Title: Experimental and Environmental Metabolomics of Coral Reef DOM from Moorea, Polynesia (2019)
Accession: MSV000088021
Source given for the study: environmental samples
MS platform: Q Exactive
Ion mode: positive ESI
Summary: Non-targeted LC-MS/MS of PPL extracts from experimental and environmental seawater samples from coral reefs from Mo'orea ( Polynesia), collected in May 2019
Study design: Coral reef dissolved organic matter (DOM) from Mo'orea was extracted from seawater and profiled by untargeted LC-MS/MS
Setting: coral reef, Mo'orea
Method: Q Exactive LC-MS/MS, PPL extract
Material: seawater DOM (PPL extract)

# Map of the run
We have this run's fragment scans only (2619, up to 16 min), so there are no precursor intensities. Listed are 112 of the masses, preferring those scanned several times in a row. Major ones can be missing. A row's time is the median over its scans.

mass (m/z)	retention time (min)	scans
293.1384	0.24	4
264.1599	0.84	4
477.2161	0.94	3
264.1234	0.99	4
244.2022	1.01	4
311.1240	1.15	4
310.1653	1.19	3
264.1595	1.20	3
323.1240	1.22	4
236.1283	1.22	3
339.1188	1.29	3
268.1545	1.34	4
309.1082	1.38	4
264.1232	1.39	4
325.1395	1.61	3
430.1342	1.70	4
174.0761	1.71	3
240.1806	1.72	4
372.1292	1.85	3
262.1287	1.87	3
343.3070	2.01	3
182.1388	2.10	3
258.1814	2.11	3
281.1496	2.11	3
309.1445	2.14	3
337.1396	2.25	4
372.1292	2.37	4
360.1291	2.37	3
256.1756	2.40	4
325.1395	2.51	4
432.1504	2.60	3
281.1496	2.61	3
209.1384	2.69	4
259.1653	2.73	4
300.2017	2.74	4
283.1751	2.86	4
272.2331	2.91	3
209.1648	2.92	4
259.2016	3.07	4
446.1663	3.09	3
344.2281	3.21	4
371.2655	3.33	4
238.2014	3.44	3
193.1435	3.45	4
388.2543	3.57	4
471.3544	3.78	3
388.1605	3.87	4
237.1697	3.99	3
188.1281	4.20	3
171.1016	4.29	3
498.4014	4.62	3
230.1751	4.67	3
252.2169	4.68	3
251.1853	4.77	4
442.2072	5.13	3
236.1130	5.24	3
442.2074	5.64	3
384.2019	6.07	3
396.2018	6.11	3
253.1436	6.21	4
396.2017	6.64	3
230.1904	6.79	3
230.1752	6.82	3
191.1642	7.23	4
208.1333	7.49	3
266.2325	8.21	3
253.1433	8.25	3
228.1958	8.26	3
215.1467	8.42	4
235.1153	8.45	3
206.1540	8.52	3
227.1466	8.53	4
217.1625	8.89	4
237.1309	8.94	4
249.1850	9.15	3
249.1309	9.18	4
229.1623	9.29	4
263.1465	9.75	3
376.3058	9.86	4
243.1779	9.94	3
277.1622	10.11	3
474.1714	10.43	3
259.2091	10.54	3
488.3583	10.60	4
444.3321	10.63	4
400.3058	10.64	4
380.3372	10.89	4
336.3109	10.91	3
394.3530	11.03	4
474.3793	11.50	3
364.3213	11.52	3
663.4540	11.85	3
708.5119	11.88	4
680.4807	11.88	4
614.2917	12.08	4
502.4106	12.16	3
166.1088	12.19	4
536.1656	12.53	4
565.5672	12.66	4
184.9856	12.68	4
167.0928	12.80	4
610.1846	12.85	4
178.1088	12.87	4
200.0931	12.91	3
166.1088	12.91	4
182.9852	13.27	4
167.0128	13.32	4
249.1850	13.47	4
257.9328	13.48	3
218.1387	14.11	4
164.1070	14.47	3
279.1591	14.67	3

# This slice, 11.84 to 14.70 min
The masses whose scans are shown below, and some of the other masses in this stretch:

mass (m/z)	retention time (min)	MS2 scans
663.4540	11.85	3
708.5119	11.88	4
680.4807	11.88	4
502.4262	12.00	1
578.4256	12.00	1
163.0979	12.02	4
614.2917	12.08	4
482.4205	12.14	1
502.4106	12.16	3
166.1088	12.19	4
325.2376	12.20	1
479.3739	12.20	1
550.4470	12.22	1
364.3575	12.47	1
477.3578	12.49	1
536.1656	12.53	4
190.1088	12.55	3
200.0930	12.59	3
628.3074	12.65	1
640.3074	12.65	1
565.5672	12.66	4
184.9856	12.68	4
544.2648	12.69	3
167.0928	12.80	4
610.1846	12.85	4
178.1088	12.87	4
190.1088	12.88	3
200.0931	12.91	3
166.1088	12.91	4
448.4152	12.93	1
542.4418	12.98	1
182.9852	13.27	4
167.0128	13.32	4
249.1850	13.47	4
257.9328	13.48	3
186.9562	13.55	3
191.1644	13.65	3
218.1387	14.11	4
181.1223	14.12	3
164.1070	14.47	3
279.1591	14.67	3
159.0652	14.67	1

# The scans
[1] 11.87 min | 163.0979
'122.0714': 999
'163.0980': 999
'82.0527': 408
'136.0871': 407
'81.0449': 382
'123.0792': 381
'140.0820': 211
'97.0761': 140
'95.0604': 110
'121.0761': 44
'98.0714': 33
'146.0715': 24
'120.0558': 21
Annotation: Ion formula C8H11N4+; adduct and structure open. Estimated probability 1.00.
Peak formulas, by exact mass:
163.0980: C8H11N4+ (precursor)
136.0871: C7H10N3+
123.0792: C6H9N3+•
122.0714: C6H8N3+
121.0761: C7H9N2+
97.0761: C5H9N2+
95.0604: C5H7N2+
81.0449: C4H5N2+

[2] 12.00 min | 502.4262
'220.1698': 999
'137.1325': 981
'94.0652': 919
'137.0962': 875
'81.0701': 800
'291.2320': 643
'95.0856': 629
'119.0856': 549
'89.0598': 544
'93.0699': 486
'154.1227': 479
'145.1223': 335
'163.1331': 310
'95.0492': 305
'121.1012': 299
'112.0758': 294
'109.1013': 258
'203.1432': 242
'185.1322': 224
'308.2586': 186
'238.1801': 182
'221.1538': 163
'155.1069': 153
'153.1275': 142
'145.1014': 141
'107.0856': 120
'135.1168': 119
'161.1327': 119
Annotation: Ion formula C32H56NO3+; adduct and structure open. This scan alone may not settle the call. Estimated probability 0.93.
Peak formulas, by exact mass:
308.2586: C19H34NO2+
291.2320: C19H31O2+
238.1801: C14H24NO2+
221.1538: C14H21O2+
220.1698: C14H22NO+
203.1432: C14H19O+
185.1322: C14H17+
163.1331: C8H19O3+
161.1327: C12H17+
155.1069: C9H15O2+
154.1227: C9H16NO+
153.1275: C10H17O+
145.1223: C8H17O2+
145.1014: C11H13+
137.1325: C10H17+
137.0962: C9H13O+
135.1168: C10H15+
121.1012: C9H13+
119.0856: C9H11+
112.0758: C6H10NO+
109.1013: C8H13+
107.0856: C8H11+
95.0856: C7H11+
95.0492: C6H7O+
94.0652: C6H8N+
93.0699: C7H9+
81.0701: C6H9+

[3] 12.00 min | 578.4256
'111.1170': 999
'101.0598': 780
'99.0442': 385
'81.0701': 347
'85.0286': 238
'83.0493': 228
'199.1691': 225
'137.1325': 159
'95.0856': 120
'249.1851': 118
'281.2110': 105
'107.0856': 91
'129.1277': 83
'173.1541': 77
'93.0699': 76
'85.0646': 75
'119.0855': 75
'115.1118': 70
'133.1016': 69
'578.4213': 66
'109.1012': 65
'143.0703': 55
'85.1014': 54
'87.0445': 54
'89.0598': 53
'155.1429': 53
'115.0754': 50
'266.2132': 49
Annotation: Tentative formulas, best first: C30H60NO9+ 0.52. Under C30H60NO9+: fragments: 281.2110 C17H29O3+, 249.1851 C16H25O2+, 199.1691 C12H23O2+, 173.1541 C10H21O2+, 155.1429 C10H19O+, 143.0703 C7H11O3+, 137.1325 C10H17+, 133.1016 C10H13+, 129.1277 C8H17O+, 119.0855 C9H11+, 115.1118 C7H15O+, 115.0754 C6H11O2+, 111.1170 C8H15+, 109.1012 C8H13+, 107.0856 C8H11+, 101.0598 C5H9O2+, 99.0442 C5H7O2+, 95.0856 C7H11+, 93.0699 C7H9+, 89.0598 C4H9O2+, 87.0445 C4H7O2+, 85.1014 C6H13+, 85.0646 C5H9O+, 85.0286 C4H5O2+, 83.0493 C5H7O+, 81.0701 C6H9+.

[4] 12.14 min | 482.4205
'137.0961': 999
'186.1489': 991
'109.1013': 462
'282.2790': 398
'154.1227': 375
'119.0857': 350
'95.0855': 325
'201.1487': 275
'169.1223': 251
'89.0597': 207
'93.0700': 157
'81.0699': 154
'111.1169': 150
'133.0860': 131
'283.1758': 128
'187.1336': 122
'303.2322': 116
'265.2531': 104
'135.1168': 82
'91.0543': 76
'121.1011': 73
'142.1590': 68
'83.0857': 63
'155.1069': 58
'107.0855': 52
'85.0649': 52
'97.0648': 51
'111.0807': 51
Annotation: Best ion formula, uncertain: C29H56NO4+. Estimated probability 0.82.
Peak formulas, by exact mass:
282.2790: C18H36NO+
265.2531: C18H33O+
201.1487: C11H21O3+
187.1336: C10H19O3+
186.1489: C10H20NO2+
169.1223: C10H17O2+
155.1069: C9H15O2+
154.1227: C9H16NO+
142.1590: C9H20N+
137.0961: C9H13O+
135.1168: C10H15+
121.1011: C9H13+
119.0857: C9H11+
111.1169: C8H15+
111.0807: C7H11O+
109.1013: C8H13+
107.0855: C8H11+
97.0648: C6H9O+
95.0855: C7H11+
93.0700: C7H9+
91.0543: C7H7+
85.0649: C5H9O+
83.0857: C6H11+
81.0699: C6H9+

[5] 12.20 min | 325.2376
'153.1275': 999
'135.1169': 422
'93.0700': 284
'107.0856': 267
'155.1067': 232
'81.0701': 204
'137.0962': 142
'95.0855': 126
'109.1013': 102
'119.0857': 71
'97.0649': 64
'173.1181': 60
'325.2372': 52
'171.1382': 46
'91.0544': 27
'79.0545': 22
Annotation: Ion formula C19H33O4+; adduct and structure open. Estimated probability 0.96.
Peak formulas, by exact mass:
325.2372: C19H33O4+ (precursor)
173.1181: C9H17O3+
171.1382: C10H19O2+
155.1067: C9H15O2+
153.1275: C10H17O+
137.0962: C9H13O+
135.1169: C10H15+
119.0857: C9H11+
109.1013: C8H13+
107.0856: C8H11+
97.0649: C6H9O+
95.0855: C7H11+
93.0700: C7H9+
81.0701: C6H9+

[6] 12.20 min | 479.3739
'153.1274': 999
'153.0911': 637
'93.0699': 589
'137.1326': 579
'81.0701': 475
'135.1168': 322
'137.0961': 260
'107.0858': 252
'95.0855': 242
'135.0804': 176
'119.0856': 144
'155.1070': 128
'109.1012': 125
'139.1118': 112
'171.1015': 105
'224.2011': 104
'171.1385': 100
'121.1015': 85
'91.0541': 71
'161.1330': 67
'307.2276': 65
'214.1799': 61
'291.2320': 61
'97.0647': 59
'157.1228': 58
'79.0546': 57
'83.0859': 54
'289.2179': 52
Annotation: Tentative formulas, best first: C29H51O5+ 0.81. Under C29H51O5+: peaks explained: 307.2276 C19H31O3+, 291.2320 C19H31O2+, 171.1385 C10H19O2+, 171.1015 C9H15O3+, 161.1330 C12H17+, 157.1228 C9H17O2+, 155.1070 C9H15O2+, 153.1274 C10H17O+, 153.0911 C9H13O2+, 139.1118 C9H15O+, 137.1326 C10H17+, 137.0961 C9H13O+, 135.1168 C10H15+, 135.0804 C9H11O+, 121.1015 C9H13+, 119.0856 C9H11+, 109.1012 C8H13+, 107.0858 C8H11+, 97.0647 C6H9O+, 95.0855 C7H11+, 93.0699 C7H9+, 91.0541 C7H7+, 83.0859 C6H11+, 81.0701 C6H9+, 79.0546 C6H7+.

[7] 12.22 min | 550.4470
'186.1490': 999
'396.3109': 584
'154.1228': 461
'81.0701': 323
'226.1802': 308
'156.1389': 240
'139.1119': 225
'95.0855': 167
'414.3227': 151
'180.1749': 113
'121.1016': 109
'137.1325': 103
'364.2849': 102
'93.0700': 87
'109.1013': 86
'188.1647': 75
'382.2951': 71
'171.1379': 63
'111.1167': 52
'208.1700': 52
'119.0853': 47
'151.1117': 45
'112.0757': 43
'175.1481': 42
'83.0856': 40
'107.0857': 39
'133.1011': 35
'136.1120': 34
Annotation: Ion formula C33H60NO5+; adduct and structure open. Estimated probability 0.99.
Peak formulas, by exact mass:
414.3227: C23H44NO5+
396.3109: C23H42NO4+
382.2951: C22H40NO4+
364.2849: C22H38NO3+
226.1802: C13H24NO2+
208.1700: C13H22NO+
188.1647: C10H22NO2+
186.1490: C10H20NO2+
180.1749: C12H22N+
175.1481: C13H19+
171.1379: C10H19O2+
156.1389: C9H18NO+
154.1228: C9H16NO+
151.1117: C10H15O+
139.1119: C9H15O+
137.1325: C10H17+
121.1016: C9H13+
119.0853: C9H11+
112.0757: C6H10NO+
111.1167: C8H15+
109.1013: C8H13+
95.0855: C7H11+
93.0700: C7H9+
81.0701: C6H9+

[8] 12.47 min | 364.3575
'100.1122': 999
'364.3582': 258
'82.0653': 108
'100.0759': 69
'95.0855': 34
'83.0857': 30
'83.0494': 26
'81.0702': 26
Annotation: C24H46NO+; most likely C24H45NO as [M+H]+. No structure assigned. Estimated probability 0.72.
Peak formulas, by exact mass:
364.3582: C24H46NO+ (precursor)
100.1122: C6H14N+
100.0759: C5H10NO+
82.0653: C5H8N+

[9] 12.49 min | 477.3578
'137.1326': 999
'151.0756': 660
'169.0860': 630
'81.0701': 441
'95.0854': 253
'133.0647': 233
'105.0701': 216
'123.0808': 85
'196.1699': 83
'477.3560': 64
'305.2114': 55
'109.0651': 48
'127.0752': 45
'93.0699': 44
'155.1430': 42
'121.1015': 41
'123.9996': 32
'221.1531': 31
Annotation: Ion formula C29H49O5+; adduct and structure open. Estimated probability 0.93.
Peak formulas, by exact mass:
477.3560: C29H49O5+ (precursor)
305.2114: C19H29O3+
169.0860: C9H13O3+
155.1430: C10H19O+
151.0756: C9H11O2+
137.1326: C10H17+
133.0647: C9H9O+
127.0752: C7H11O2+
123.0808: C8H11O+
121.1015: C9H13+
109.0651: C7H9O+
105.0701: C8H9+
95.0854: C7H11+
93.0699: C7H9+
81.0701: C6H9+

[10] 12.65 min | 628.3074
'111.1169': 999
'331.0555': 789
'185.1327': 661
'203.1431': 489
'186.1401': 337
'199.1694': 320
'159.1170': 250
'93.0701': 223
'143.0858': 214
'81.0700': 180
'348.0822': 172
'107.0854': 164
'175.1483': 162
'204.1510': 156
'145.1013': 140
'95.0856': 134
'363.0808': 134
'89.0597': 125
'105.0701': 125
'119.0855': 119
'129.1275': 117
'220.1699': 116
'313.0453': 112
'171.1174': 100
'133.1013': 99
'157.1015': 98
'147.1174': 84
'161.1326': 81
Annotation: By mass alone: 171.1174 C13H15+, 161.1326 C12H17+, 159.1170 C12H15+, 157.1015 C12H13+, 145.1013 C11H13+, 143.0858 C11H11+, 133.1013 C10H13+, 129.1275 C8H17O+, 119.0855 C9H11+, 111.1169 C8H15+, 107.0854 C8H11+, 105.0701 C8H9+, 95.0856 C7H11+, 93.0701 C7H9+, 89.0597 C4H9O2+, 81.0700 C6H9+. Tentative formulas, best first: C29H46N3O12+ 0.09.

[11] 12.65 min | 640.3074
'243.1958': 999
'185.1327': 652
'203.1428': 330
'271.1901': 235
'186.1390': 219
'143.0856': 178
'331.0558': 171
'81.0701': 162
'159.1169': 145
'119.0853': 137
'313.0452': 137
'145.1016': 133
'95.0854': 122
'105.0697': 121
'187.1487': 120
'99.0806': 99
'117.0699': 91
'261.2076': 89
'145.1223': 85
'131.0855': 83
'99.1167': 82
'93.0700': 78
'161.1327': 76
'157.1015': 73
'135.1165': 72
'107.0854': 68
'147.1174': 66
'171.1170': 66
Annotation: By mass alone: 171.1170 C13H15+, 161.1327 C12H17+, 159.1169 C12H15+, 157.1015 C12H13+, 147.1174 C11H15+, 145.1223 C8H17O2+, 145.1016 C11H13+, 143.0856 C11H11+, 135.1165 C10H15+, 131.0855 C10H11+, 119.0853 C9H11+, 117.0699 C9H9+, 107.0854 C8H11+, 105.0697 C8H9+, 99.1167 C7H15+, 99.0806 C6H11O+, 95.0854 C7H11+, 93.0700 C7H9+, 81.0701 C6H9+. Tentative formulas, best first: C30H46N3O12+ 0.32.

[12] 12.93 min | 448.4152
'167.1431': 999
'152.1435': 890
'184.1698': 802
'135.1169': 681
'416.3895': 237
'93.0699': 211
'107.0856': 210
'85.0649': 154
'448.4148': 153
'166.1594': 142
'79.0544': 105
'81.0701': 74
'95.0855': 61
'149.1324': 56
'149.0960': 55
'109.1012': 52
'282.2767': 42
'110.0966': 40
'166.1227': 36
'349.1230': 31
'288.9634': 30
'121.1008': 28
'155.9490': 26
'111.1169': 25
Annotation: Ion formula C29H54NO2+; adduct and structure open. Estimated probability 0.96.
Peak formulas, by exact mass:
448.4148: C29H54NO2+ (precursor)
416.3895: C28H50NO+
184.1698: C11H22NO+
167.1431: C11H19O+
166.1594: C11H20N+
152.1435: C10H18N+
149.1324: C11H17+
149.0960: C10H13O+
135.1169: C10H15+
110.0966: C7H12N+
109.1012: C8H13+
107.0856: C8H11+
95.0855: C7H11+
93.0699: C7H9+
85.0649: C5H9O+
81.0701: C6H9+
79.0544: C6H7+

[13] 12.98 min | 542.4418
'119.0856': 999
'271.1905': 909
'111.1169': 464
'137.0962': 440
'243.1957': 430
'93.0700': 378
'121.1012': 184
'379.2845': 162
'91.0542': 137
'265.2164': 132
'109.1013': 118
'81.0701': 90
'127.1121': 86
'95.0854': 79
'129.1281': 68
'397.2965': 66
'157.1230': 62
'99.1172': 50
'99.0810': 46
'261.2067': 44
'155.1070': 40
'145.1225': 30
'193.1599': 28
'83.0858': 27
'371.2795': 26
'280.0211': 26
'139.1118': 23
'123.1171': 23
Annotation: C31H60NO6+; most likely C31H56O6 as [M+NH4]+. No structure assigned. Estimated probability 0.99.
Peak formulas, by exact mass:
271.1905: C15H27O4+
265.2164: C17H29O2+
261.2067: C14H29O4+
243.1957: C14H27O3+
157.1230: C9H17O2+
137.0962: C9H13O+
129.1281: C8H17O+
127.1121: C8H15O+
121.1012: C9H13+
119.0856: C9H11+
111.1169: C8H15+
109.1013: C8H13+
99.1172: C7H15+
99.0810: C6H11O+
95.0854: C7H11+
93.0700: C7H9+
91.0542: C7H7+
81.0701: C6H9+

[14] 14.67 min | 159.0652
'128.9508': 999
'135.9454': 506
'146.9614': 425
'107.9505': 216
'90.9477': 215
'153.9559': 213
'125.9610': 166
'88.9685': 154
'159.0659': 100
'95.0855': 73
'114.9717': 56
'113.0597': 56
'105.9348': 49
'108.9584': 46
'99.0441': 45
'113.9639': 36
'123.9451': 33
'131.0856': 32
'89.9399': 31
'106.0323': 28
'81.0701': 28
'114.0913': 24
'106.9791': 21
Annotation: Likely inorganic or metal-containing ion. Estimated probability 0.80.

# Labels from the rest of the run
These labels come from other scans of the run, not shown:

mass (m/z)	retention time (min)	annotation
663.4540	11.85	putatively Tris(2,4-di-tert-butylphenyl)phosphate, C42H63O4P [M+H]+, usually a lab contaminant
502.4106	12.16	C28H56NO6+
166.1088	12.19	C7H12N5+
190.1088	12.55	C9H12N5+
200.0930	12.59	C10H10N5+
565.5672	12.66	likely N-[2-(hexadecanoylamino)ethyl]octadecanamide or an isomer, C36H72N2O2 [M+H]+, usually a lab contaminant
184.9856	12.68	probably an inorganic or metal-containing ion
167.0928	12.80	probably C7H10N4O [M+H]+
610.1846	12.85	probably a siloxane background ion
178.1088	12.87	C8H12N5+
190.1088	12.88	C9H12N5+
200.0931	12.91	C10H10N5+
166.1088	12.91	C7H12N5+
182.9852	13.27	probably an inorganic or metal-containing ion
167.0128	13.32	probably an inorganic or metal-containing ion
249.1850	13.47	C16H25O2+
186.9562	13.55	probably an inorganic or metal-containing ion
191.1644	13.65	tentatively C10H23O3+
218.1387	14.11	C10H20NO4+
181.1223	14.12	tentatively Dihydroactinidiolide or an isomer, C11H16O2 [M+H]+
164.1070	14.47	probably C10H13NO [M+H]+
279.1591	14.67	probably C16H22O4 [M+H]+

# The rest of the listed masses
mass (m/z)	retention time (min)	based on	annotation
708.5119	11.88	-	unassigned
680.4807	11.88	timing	probably [M+NH4]+ of the molecule that gives 663.4540 (putatively Tris(2,4-di-tert-butylphenyl)phosphate), usually a lab contaminant
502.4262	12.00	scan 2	probably C32H56NO3+
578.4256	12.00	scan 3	unassigned
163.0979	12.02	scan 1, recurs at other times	C8H11N4+ (perhaps background, or a peak's tail)
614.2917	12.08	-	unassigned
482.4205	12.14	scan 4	tentatively C29H56NO4+
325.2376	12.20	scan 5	C19H33O4+
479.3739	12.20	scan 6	unassigned
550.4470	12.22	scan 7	C33H60NO5+
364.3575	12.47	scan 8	probably C24H45NO [M+H]+
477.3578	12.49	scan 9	C29H49O5+
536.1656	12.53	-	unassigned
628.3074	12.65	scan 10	unassigned
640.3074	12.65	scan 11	unassigned
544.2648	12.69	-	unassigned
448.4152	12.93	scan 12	C29H54NO2+
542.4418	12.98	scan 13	probably C31H56O6 [M+NH4]+
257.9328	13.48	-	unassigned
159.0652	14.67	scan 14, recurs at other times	probably an inorganic or metal-containing ion (perhaps background, or a peak's tail)

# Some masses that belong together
- At 11.85 min, 2 masses probably come from one molecule, putatively Tris(2,4-di-tert-butylphenyl)phosphate (C42H63O4P), usually a lab contaminant: 663.4540 [M+H]+ and 680.4807 [M+NH4]+.